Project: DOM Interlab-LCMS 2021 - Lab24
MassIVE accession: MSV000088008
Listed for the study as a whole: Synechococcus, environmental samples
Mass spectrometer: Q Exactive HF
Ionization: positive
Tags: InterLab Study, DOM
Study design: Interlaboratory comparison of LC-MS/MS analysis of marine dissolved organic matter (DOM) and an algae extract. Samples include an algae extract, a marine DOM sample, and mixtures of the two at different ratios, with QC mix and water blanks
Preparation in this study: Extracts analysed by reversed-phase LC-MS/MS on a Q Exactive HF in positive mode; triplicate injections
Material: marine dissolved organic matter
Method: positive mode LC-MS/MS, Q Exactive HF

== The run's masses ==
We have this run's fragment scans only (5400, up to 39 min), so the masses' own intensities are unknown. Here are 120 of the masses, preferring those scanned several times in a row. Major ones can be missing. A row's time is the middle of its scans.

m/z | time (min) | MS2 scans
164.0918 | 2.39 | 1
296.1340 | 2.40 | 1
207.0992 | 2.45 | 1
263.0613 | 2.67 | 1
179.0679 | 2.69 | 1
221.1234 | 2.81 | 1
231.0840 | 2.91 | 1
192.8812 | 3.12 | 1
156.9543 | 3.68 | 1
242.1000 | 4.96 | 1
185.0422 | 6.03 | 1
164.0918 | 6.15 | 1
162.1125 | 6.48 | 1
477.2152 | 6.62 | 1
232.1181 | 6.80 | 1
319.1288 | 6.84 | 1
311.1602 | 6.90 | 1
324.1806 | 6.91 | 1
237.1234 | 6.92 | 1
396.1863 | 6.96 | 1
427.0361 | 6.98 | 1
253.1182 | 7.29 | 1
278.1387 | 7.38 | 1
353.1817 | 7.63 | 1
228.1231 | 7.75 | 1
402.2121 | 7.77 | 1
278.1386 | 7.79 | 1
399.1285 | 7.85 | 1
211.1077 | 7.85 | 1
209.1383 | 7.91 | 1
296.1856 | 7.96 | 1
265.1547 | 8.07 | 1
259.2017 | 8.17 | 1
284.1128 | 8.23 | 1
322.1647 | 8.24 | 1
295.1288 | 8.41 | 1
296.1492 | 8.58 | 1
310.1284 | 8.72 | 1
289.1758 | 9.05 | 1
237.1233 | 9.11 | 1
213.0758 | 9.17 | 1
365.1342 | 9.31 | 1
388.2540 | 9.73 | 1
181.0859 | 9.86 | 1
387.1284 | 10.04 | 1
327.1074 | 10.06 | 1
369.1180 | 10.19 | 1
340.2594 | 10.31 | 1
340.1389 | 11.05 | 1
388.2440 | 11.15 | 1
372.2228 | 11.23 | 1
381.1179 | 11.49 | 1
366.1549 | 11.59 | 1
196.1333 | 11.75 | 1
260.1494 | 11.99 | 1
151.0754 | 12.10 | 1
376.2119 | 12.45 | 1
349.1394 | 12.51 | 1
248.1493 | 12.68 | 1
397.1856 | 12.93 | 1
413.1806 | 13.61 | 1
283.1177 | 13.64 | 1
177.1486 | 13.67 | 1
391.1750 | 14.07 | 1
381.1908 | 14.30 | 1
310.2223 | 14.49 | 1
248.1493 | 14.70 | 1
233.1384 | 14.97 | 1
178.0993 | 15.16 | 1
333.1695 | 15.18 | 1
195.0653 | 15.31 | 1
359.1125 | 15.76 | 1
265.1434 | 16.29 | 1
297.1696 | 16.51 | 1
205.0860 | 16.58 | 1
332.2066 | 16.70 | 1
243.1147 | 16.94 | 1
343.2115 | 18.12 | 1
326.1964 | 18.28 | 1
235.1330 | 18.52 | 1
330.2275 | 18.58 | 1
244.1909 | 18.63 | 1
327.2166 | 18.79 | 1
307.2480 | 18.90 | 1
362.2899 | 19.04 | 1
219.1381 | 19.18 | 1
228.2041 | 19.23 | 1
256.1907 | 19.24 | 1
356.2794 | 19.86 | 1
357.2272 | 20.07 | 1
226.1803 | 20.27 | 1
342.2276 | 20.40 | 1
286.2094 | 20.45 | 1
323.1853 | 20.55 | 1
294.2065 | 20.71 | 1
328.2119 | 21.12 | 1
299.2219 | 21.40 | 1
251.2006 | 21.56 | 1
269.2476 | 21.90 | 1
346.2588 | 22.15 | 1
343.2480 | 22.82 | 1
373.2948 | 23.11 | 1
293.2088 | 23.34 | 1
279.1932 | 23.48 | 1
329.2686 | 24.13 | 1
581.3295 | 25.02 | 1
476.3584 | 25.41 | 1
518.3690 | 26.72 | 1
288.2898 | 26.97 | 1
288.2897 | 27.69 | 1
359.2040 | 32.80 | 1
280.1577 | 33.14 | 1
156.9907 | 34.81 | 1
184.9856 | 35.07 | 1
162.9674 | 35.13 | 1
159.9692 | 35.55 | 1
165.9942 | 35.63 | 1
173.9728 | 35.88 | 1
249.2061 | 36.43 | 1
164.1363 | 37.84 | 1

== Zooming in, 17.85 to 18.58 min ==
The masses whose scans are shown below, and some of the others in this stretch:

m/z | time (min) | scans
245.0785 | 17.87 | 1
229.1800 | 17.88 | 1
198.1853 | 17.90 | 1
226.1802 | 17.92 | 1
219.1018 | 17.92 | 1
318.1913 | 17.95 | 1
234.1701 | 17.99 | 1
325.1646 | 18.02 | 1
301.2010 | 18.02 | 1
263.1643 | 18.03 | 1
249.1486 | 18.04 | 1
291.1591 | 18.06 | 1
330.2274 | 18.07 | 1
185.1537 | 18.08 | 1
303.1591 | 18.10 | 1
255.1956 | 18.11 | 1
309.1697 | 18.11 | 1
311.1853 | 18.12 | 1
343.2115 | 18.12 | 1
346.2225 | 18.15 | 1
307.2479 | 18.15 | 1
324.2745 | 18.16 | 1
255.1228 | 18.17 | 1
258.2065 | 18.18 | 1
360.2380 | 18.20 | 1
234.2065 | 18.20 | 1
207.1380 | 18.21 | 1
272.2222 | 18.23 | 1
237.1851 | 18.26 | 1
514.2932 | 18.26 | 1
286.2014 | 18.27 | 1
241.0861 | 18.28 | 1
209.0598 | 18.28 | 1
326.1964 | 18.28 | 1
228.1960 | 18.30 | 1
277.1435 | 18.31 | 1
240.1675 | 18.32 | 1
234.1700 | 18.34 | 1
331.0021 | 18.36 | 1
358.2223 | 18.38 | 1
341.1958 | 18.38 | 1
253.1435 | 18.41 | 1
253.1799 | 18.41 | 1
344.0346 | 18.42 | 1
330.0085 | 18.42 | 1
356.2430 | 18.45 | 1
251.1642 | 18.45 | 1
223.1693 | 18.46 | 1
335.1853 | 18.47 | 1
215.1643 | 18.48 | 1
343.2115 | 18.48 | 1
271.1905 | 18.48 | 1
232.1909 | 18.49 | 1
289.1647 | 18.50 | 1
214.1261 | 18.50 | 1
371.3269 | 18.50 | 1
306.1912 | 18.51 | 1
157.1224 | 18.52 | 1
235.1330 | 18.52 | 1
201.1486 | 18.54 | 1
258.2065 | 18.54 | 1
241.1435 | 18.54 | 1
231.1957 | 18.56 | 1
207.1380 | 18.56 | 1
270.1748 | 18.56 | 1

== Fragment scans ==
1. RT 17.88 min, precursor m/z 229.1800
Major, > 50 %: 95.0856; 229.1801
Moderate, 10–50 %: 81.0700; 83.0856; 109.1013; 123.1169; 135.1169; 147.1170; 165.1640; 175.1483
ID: Composition C13H25O3+; not identified further.
Peaks: 81.0700: C6H9+ | 83.0856: C6H11+ | 95.0856: C7H11+ | 109.1013: C8H13+ | 123.1169: C9H15+ | 135.1169: C10H15+ | 147.1170: C11H15+ | 165.1640: C12H21+ loss of CH2O2 + H2O | 175.1483: C13H19+ loss of 3 H2O | 229.1801: C13H25O3+ (precursor)

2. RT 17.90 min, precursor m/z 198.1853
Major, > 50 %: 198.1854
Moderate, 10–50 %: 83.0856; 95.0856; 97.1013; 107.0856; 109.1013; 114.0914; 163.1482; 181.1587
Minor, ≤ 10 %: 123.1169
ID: Composition C12H24NO+; not identified further.
Peaks: 83.0856: C6H11+ | 95.0856: C7H11+ | 97.1013: C7H13+ | 107.0856: C8H11+ | 109.1013: C8H13+ loss of C4H11NO | 114.0914: C6H12NO+ loss of C6H12 | 123.1169: C9H15+ loss of C3H9NO | 163.1482: C12H19+ loss of H2O + NH3 | 181.1587: C12H21O+ loss of NH3 | 198.1854: C12H24NO+ (precursor)

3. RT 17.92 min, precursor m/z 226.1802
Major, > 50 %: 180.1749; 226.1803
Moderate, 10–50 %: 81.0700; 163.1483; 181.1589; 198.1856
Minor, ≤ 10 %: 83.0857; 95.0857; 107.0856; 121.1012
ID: Composition C13H24NO2+; not identified further.
Peaks: 81.0700: C6H9+ | 83.0857: C6H11+ | 95.0857: C7H11+ | 107.0856: C8H11+ | 121.1012: C9H13+ | 163.1483: C12H19+ loss of CH5NO2 | 180.1749: C12H22N+ loss of CH2O2 | 181.1589: C12H21O+ loss of CH3NO | 198.1856: C12H24NO+ loss of CO | 226.1803: C13H24NO2+ (precursor)

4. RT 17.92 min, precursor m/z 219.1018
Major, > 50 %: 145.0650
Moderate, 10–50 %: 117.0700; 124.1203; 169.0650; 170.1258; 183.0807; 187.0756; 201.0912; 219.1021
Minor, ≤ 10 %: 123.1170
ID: Composition C13H15O3+; not identified further.
Peaks: 117.0700: C9H9+ | 145.0650: C10H9O+ loss of C3H6O2 | 169.0650: C12H9O+ | 183.0807: C13H11O+ loss of 2 H2O | 187.0756: C12H11O2+ loss of CH4O | 201.0912: C13H13O2+ loss of H2O | 219.1021: C13H15O3+ (precursor)

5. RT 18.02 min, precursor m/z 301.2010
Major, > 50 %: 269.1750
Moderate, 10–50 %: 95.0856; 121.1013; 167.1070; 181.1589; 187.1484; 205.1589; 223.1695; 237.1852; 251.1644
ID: Likely formula C16H28O5 ([M+H]+, ion C16H29O5+).
Peaks: 95.0856: C7H11+ | 121.1013: C9H13+ | 167.1070: C10H15O2+ | 181.1589: C12H21O+ | 187.1484: C14H19+ | 205.1589: C14H21O+ | 223.1695: C14H23O2+ loss of C2H6O3 | 237.1852: C15H25O2+ loss of CH2O2 + H2O | 251.1644: C15H23O3+ | 269.1750: C15H25O4+ loss of CH4O

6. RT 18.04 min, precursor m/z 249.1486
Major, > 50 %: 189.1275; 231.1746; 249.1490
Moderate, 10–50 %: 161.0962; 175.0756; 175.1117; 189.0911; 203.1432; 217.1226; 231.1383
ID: Likely formula C15H20O3 ([M+H]+, ion C15H21O3+).
Peaks: 161.0962: C11H13O+ loss of C4H8O2 | 175.0756: C11H11O2+ loss of C4H10O | 175.1117: C12H15O+ loss of C3H6O2 | 189.0911: C12H13O2+ loss of C3H8O | 189.1275: C13H17O+ loss of C2H4O2 | 203.1432: C14H19O+ loss of CH2O2 | 217.1226: C14H17O2+ loss of CH4O | 231.1383: C15H19O2+ loss of H2O | 249.1490: C15H21O3+ (precursor)

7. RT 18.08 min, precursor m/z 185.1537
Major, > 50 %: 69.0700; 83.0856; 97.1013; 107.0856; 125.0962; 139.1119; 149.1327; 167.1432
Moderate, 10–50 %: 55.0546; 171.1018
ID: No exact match. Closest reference: 5-Dodecanolide, CCCCCCCC1CCCC(=O)O1 ([M+H]+ 199.1693), shifted by -14.0157 (-CH2). (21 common, 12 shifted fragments) So [M+H]+ of C11H20O2. Suggests one CH2 fewer (demethylated form or lower homolog). The scaffold is a hypothesis.
Peaks: 55.0546: C4H7+ | 69.0700: C5H9+ | 83.0856: C6H11+ | 97.1013: C7H13+ loss of C4H8O2 | 107.0856: C8H11+ | 125.0962: C8H13O+ loss of C3H8O | 139.1119: C9H15O+ loss of C2H6O | 149.1327: C11H17+ loss of 2 H2O | 167.1432: C11H19O+ loss of H2O

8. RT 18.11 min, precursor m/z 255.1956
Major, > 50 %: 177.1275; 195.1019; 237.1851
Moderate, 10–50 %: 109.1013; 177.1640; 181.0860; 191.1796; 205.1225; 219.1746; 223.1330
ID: Likely formula C15H26O3 ([M+H]+, ion C15H27O3+).
Peaks: 109.1013: C8H13+ | 177.1275: C12H17O+ | 177.1640: C13H21+ loss of C2H6O3 | 191.1796: C14H23+ loss of CH2O2 + H2O | 219.1746: C15H23O+ loss of 2 H2O | 237.1851: C15H25O2+ loss of H2O

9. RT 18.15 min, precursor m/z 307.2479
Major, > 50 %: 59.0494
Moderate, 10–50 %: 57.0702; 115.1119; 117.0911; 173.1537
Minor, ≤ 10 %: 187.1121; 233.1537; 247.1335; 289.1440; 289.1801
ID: Likely formula C16H34O5 ([M+H]+, ion C16H35O5+). Class: Organooxygen compounds.
Peaks: 57.0702: C4H9+ | 59.0494: C3H7O+ | 115.1119: C7H15O+ | 117.0911: C6H13O2+ | 173.1537: C10H21O2+
Chance of each structure for C16H34O5 [M+H]+: 3-[3-[3-(3-butoxypropoxy)propoxy]propoxy]propan-1-ol, CCCCOCCCOCCCOCCCOCCCO (0.23) | CCCCOCC(C)OCC(C)OCC(C)OCC(C)O (0.13) | not listed (0.64)

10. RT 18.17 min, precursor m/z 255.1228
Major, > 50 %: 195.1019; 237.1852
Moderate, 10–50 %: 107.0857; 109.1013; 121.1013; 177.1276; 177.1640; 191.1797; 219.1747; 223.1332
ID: Ion formula probably C13H19O5+.
Peaks: 107.0857: C8H11+ | 109.1013: C8H13+ | 121.1013: C9H13+ | 177.1276: C12H17O+ loss of CH2O4 | 195.1019: C11H15O3+ loss of C2H4O2

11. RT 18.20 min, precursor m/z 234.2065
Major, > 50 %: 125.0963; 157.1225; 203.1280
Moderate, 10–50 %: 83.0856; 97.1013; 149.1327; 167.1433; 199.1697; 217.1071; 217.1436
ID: Likely formula C12H24O3 ([M+NH4]+, ion C12H28NO3+).
Peaks: 83.0856: C6H11+ | 97.1013: C7H13+ | 125.0963: C8H13O+ | 149.1327: C11H17+ | 157.1225: C9H17O2+ | 167.1433: C11H19O+ | 199.1697: C12H23O2+ loss of H2O + NH3

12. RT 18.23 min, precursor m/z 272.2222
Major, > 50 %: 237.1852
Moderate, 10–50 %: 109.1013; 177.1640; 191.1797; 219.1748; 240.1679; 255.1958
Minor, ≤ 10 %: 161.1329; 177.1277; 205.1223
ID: Composition C15H30NO3+; not identified further.
Peaks: 109.1013: C8H13+ | 161.1329: C12H17+ | 177.1277: C12H17O+ | 177.1640: C13H21+ | 191.1797: C14H23+ | 219.1748: C15H23O+ loss of 2 H2O + NH3 | 237.1852: C15H25O2+ loss of H2O + NH3 | 255.1958: C15H27O3+ loss of NH3

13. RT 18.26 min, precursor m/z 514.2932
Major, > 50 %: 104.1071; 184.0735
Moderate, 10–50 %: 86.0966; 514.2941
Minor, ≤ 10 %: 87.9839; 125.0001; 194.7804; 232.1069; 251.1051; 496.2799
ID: Lipid: LPC 18:5 (C26H44NO7P, [M+H]+).
Peaks: 86.0966: C5H12N+ | 104.1071: C5H14NO+ | 125.0001: C2H6O4P+ | 184.0735: C5H15NO4P+ | 251.1051: C10H20O5P+ | 514.2941: C26H45NO7P+ (precursor)

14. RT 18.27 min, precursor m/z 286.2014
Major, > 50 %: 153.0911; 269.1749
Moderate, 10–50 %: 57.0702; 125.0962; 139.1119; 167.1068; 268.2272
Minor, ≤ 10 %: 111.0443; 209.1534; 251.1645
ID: Composition C15H28NO4+; not identified further.
Peaks: 57.0702: C4H9+ | 111.0443: C6H7O2+ | 125.0962: C8H13O+ | 139.1119: C9H15O+ | 153.0911: C9H13O2+ | 167.1068: C10H15O2+ | 209.1534: C13H21O2+ loss of C2H7NO2 | 251.1645: C15H23O3+ loss of H2O + NH3 | 269.1749: C15H25O4+ loss of NH3

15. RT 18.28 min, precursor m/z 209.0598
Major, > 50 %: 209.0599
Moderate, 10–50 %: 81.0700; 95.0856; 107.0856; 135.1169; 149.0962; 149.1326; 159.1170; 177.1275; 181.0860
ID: Unassigned.

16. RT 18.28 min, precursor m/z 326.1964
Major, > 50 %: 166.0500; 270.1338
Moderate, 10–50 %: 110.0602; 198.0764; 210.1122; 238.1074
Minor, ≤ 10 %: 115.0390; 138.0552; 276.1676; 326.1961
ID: Composition C17H28NO5+; not identified further.
Peaks: 110.0602: C6H8NO+ | 115.0390: C5H7O3+ | 138.0552: C7H8NO2+ | 166.0500: C8H8NO3+ | 198.0764: C9H12NO4+ | 210.1122: C11H16NO3+ | 238.1074: C12H16NO4+ loss of C5H12O | 270.1338: C13H20NO5+ loss of C4H8 | 326.1961: C17H28NO5+ (precursor)

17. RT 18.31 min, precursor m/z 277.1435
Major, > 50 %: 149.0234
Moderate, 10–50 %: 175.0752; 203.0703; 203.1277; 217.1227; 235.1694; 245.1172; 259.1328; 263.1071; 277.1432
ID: Composition C16H21O4+; not identified further.
Peaks: 149.0234: C8H5O3+ | 175.0752: C11H11O2+ | 203.0703: C12H11O3+ loss of C4H10O | 217.1227: C14H17O2+ loss of C2H4O2 | 245.1172: C15H17O3+ loss of CH4O | 259.1328: C16H19O3+ loss of H2O | 277.1432: C16H21O4+ (precursor)

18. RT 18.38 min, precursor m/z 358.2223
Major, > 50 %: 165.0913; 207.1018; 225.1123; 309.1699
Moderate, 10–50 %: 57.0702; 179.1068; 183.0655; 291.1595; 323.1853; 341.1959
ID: Likely formula C18H28O6 ([M+NH4]+, ion C18H32NO6+).
Peaks: 57.0702: C4H9+ | 165.0913: C10H13O2+ | 179.1068: C11H15O2+ | 183.0655: C9H11O4+ | 225.1123: C12H17O4+ | 291.1595: C17H23O4+ | 309.1699: C17H25O5+ | 323.1853: C18H27O5+ loss of H2O + NH3 | 341.1959: C18H29O6+ loss of NH3

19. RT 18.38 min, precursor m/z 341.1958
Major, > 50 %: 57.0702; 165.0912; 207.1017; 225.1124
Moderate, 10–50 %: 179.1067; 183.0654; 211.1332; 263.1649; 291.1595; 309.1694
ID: Elutes with scan 18, and together they fit one molecule, C18H28O6, as [M+NH4]+ there and [M+H]+ here. That would make the ion C18H29O6+.
Peaks: 57.0702: C4H9+ | 165.0912: C10H13O2+ | 179.1067: C11H15O2+ | 183.0654: C9H11O4+ | 207.1017: C12H15O3+ | 211.1332: C12H19O3+ | 225.1124: C12H17O4+ | 263.1649: C16H23O3+ loss of C2H6O3 | 291.1595: C17H23O4+ | 309.1694: C17H25O5+ loss of CH4O

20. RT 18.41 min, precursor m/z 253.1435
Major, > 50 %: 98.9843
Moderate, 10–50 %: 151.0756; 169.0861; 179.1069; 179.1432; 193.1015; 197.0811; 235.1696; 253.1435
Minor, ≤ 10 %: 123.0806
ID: Ion formula probably C14H21O4+. Much of the strong signal is not assigned to this ion.

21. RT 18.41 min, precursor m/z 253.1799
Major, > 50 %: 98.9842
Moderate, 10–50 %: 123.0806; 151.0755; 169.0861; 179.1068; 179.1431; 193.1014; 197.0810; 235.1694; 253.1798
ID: Likely formula C15H24O3 ([M+H]+, ion C15H25O3+).

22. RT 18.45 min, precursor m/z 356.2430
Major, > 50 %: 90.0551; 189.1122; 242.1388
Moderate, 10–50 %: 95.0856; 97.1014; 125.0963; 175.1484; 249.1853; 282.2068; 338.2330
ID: Likely formula C19H33NO5 ([M+H]+, ion C19H34NO5+).
Peaks: 90.0551: C3H8NO2+ | 95.0856: C7H11+ | 97.1014: C7H13+ | 125.0963: C8H13O+ | 175.1484: C13H19+ | 189.1122: C9H17O4+ | 242.1388: C12H20NO4+ | 249.1853: C16H25O2+ | 282.2068: C16H28NO3+ loss of C3H6O2 | 338.2330: C19H32NO4+ loss of H2O

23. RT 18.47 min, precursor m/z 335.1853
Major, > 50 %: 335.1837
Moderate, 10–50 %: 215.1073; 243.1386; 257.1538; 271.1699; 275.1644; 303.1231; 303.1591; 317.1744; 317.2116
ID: Composition C19H27O5+; not identified further.
Peaks: 215.1073: C14H15O2+ | 243.1386: C16H19O2+ loss of C3H8O3 | 257.1538: C17H21O2+ loss of C2H6O3 | 271.1699: C18H23O2+ loss of CH2O2 + H2O | 275.1644: C17H23O3+ loss of C2H4O2 | 303.1591: C18H23O4+ loss of CH4O | 317.1744: C19H25O4+ loss of H2O | 335.1837: C19H27O5+ (precursor)

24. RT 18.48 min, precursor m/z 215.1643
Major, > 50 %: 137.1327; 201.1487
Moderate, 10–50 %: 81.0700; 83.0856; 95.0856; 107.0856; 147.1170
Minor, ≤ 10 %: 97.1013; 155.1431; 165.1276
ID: Likely formula C12H22O3 ([M+H]+, ion C12H23O3+).
Peaks: 81.0700: C6H9+ | 83.0856: C6H11+ | 95.0856: C7H11+ | 97.1013: C7H13+ | 107.0856: C8H11+ | 137.1327: C10H17+ loss of C2H6O3 | 147.1170: C11H15+ | 155.1431: C10H19O+ loss of C2H4O2 | 165.1276: C11H17O+ | 201.1487: C11H21O3+ loss of CH2

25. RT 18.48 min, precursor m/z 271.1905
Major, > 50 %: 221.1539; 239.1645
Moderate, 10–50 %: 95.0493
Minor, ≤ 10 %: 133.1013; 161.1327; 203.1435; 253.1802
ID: Likely formula C15H26O4 ([M+H]+, ion C15H27O4+).
Peaks: 95.0493: C6H7O+ | 133.1013: C10H13+ | 161.1327: C12H17+ | 203.1435: C14H19O+ | 221.1539: C14H21O2+ | 239.1645: C14H23O3+ loss of CH4O | 253.1802: C15H25O3+ loss of H2O

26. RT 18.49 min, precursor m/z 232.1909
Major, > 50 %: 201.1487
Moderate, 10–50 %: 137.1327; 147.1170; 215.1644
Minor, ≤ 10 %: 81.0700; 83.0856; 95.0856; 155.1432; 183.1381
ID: Composition C12H26NO3+; not identified further.
Peaks: 81.0700: C6H9+ | 83.0856: C6H11+ | 95.0856: C7H11+ | 137.1327: C10H17+ | 147.1170: C11H15+ | 155.1432: C10H19O+ loss of C2H7NO2 | 183.1381: C11H19O2+ | 201.1487: C11H21O3+ loss of CH5N | 215.1644: C12H23O3+ loss of NH3

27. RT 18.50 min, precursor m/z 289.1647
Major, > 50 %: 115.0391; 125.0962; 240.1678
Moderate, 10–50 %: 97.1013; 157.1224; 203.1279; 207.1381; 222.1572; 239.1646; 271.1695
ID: Composition C14H25O6+; not identified further. This ion alone may not settle the call.
Peaks: 97.1013: C7H13+ | 115.0391: C5H7O3+ | 125.0962: C8H13O+ | 157.1224: C9H17O2+ | 203.1279: C10H19O4+ loss of C4H6O2 | 207.1381: C13H19O2+

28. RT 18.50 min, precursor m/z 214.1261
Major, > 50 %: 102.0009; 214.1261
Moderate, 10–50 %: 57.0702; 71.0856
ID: Composition C11H20NOS+; not identified further.
Peaks: 57.0702: C4H9+ | 71.0856: C5H11+ | 102.0009: C3H4NOS+ | 214.1261: C11H20NOS+ (precursor)

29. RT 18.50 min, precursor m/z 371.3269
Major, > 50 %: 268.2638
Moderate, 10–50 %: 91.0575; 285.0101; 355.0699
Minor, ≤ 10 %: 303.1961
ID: Composition C21H43N2O3+; not identified further.
Peaks: 268.2638: C17H34NO+

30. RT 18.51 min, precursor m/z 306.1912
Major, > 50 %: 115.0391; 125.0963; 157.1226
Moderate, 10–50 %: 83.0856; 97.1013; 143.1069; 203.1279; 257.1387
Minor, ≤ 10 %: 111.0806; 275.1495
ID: Likely formula C14H24O6 ([M+NH4]+, ion C14H28NO6+).
Peaks: 83.0856: C6H11+ | 97.1013: C7H13+ | 111.0806: C7H11O+ | 115.0391: C5H7O3+ | 125.0963: C8H13O+ | 143.1069: C8H15O2+ | 157.1226: C9H17O2+ | 203.1279: C10H19O4+ | 257.1387: C13H21O5+ | 275.1495: C13H23O6+ loss of CH5N

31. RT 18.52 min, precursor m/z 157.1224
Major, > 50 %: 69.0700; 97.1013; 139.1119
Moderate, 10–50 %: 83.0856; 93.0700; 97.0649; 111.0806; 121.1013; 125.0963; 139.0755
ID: Composition C9H17O2+; not identified further.
Peaks: 69.0700: C5H9+ loss of C4H8O2 | 83.0856: C6H11+ loss of C3H6O2 | 93.0700: C7H9+ | 97.0649: C6H9O+ loss of C3H8O | 97.1013: C7H13+ loss of C2H4O2 | 111.0806: C7H11O+ loss of C2H6O | 121.1013: C9H13+ loss of 2 H2O | 125.0963: C8H13O+ loss of CH4O | 139.1119: C9H15O+ loss of H2O

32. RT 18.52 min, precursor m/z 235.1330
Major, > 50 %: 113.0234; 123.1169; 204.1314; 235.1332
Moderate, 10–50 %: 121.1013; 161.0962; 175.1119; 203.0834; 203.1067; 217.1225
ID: Composition C14H19O3+; not identified further.
Peaks: 113.0234: C5H5O3+ | 121.1013: C9H13+ | 123.1169: C9H15+ | 161.0962: C11H13O+ loss of C3H6O2 | 175.1119: C12H15O+ loss of C2H4O2 | 203.1067: C13H15O2+ loss of CH4O | 217.1225: C14H17O2+ loss of H2O | 235.1332: C14H19O3+ (precursor)

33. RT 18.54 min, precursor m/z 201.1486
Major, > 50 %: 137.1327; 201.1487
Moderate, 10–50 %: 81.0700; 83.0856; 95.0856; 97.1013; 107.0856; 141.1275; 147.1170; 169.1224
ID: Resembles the [M+H]+ spectrum of FA 12:1;O (m/z 215.1642); the precursor differs by -CH2. (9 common, 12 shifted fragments) Formula C11H20O3, [M+H]+. Probably one CH2 fewer (demethylated form or lower homolog); the site is not known. The link is tentative.
Peaks: 81.0700: C6H9+ | 83.0856: C6H11+ | 95.0856: C7H11+ | 97.1013: C7H13+ | 107.0856: C8H11+ | 137.1327: C10H17+ loss of CH2O2 + H2O | 141.1275: C9H17O+ loss of C2H4O2 | 147.1170: C11H15+ loss of 3 H2O | 201.1487: C11H21O3+ (precursor)

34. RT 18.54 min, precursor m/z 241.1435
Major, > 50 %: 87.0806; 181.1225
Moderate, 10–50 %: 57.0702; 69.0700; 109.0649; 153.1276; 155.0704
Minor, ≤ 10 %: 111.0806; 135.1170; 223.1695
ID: Ion formula probably C13H21O4+.
Peaks: 57.0702: C4H9+ | 69.0700: C5H9+ | 87.0806: C5H11O+ | 109.0649: C7H9O+ | 111.0806: C7H11O+ | 135.1170: C10H15+ | 153.1276: C10H17O+ loss of C3H4O3 | 155.0704: C8H11O3+ loss of C5H10O | 181.1225: C11H17O2+ loss of C2H4O2
Chance of each structure for C13H20O4 [M+H]+: 3,3-dimethyl-1,5-dioxacyclotridec-9-ene-6,13-dione, CC1(C)COC(=O)CCC=CCCC(=O)OC1 (0.10) | 5,5-dimethyl-3,7-dioxabicyclo[7.2.2]tridecane-2,8-dione, CC1(C)COC(=O)C2CCC(CC2)C(=O)OC1 (0.04) | not listed (0.86)

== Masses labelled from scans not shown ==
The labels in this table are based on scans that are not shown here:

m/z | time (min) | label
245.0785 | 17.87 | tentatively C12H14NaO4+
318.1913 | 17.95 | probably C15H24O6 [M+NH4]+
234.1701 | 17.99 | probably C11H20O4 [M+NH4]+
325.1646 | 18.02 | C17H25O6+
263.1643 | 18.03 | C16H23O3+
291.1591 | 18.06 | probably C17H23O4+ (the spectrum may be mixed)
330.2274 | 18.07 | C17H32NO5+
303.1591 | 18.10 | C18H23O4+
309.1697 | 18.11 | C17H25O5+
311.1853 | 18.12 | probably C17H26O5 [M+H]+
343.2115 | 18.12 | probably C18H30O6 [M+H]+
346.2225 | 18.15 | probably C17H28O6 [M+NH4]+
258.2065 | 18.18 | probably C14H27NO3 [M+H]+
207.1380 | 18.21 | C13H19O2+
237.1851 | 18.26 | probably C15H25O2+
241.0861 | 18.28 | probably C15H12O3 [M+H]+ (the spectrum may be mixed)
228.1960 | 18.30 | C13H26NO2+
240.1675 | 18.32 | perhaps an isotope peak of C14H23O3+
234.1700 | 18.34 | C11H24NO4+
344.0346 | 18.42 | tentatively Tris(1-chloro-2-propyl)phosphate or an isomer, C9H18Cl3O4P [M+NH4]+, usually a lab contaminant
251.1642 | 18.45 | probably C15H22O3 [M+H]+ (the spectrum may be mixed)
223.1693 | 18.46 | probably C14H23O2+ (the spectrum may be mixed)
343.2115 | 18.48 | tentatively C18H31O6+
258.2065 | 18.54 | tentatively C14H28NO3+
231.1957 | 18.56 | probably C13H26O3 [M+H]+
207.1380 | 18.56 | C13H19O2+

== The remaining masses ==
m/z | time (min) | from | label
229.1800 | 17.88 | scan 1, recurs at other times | C13H25O3+ (perhaps background, or a peak's tail)
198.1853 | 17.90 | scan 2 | C12H24NO+
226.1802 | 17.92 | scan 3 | C13H24NO2+
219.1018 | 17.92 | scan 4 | C13H15O3+
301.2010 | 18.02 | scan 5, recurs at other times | probably C16H28O5 [M+H]+ (perhaps background, or a peak's tail)
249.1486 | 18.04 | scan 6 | probably C15H20O3 [M+H]+
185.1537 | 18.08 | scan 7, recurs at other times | probably C11H20O2 [M+H]+ (perhaps background, or a peak's tail)
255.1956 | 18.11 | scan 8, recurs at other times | probably C15H26O3 [M+H]+ (perhaps background, or a peak's tail)
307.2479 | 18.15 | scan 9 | probably C16H34O5 [M+H]+
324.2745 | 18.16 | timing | probably [M+NH4]+ of the molecule that gives 307.2479 (C16H34O5)
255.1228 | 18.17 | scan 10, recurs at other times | tentatively C13H19O5+ (perhaps background, or a peak's tail)
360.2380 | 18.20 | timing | probably [M+NH4]+ of the molecule that gives 343.2115 (C18H30O6)
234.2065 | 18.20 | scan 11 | probably C12H24O3 [M+NH4]+
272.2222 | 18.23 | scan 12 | C15H30NO3+
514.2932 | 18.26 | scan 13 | LPC 18:5, C26H44NO7P [M+H]+
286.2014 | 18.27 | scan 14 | C15H28NO4+
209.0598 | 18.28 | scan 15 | not assigned
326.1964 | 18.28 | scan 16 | C17H28NO5+
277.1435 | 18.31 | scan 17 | C16H21O4+
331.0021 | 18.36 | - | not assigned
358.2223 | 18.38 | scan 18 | probably C18H28O6 [M+NH4]+
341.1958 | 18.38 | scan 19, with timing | probably [M+H]+ of the molecule that gives 358.2223 (C18H28O6)
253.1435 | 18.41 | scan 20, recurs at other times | tentatively C14H21O4+ (the spectrum may be mixed) (perhaps background, or a peak's tail)
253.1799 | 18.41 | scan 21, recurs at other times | probably C15H24O3 [M+H]+ (perhaps background, or a peak's tail)
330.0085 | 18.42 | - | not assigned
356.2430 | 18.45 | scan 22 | probably C19H33NO5 [M+H]+
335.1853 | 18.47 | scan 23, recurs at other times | C19H27O5+ (perhaps background, or a peak's tail)
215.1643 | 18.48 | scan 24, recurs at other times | probably C12H22O3 [M+H]+ (perhaps background, or a peak's tail)
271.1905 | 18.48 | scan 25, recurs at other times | probably C15H26O4 [M+H]+ (perhaps background, or a peak's tail)
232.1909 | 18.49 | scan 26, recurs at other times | C12H26NO3+ (perhaps background, or a peak's tail)
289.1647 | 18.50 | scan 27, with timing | probably [M+H]+ of the molecule that gives 306.1912 (C14H24O6)
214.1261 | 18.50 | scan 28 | C11H20NOS+
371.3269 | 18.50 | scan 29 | C21H43N2O3+
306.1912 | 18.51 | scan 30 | probably C14H24O6 [M+NH4]+
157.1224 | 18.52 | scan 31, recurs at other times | C9H17O2+ (perhaps background, or a peak's tail)
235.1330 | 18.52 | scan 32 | C14H19O3+
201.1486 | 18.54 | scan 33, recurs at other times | probably C11H20O3 [M+H]+ (perhaps background, or a peak's tail)
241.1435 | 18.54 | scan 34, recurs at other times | tentatively C13H21O4+ (perhaps background, or a peak's tail)
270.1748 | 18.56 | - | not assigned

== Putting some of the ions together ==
- At 18.12 min, 2 masses probably come from one molecule, C18H30O6: 343.2115 [M+H]+ and 360.2380 [M+NH4]+.
- At 18.15 min, 2 masses probably come from one molecule, C16H34O5: 307.2479 [M+H]+ and 324.2745 [M+NH4]+.
- At 18.38 min, 2 masses probably come from one molecule, C18H28O6: 358.2223 [M+NH4]+ and 341.1958 [M+H]+.
- At 18.51 min, 2 masses probably come from one molecule, C14H24O6: 306.1912 [M+NH4]+ and 289.1647 [M+H]+.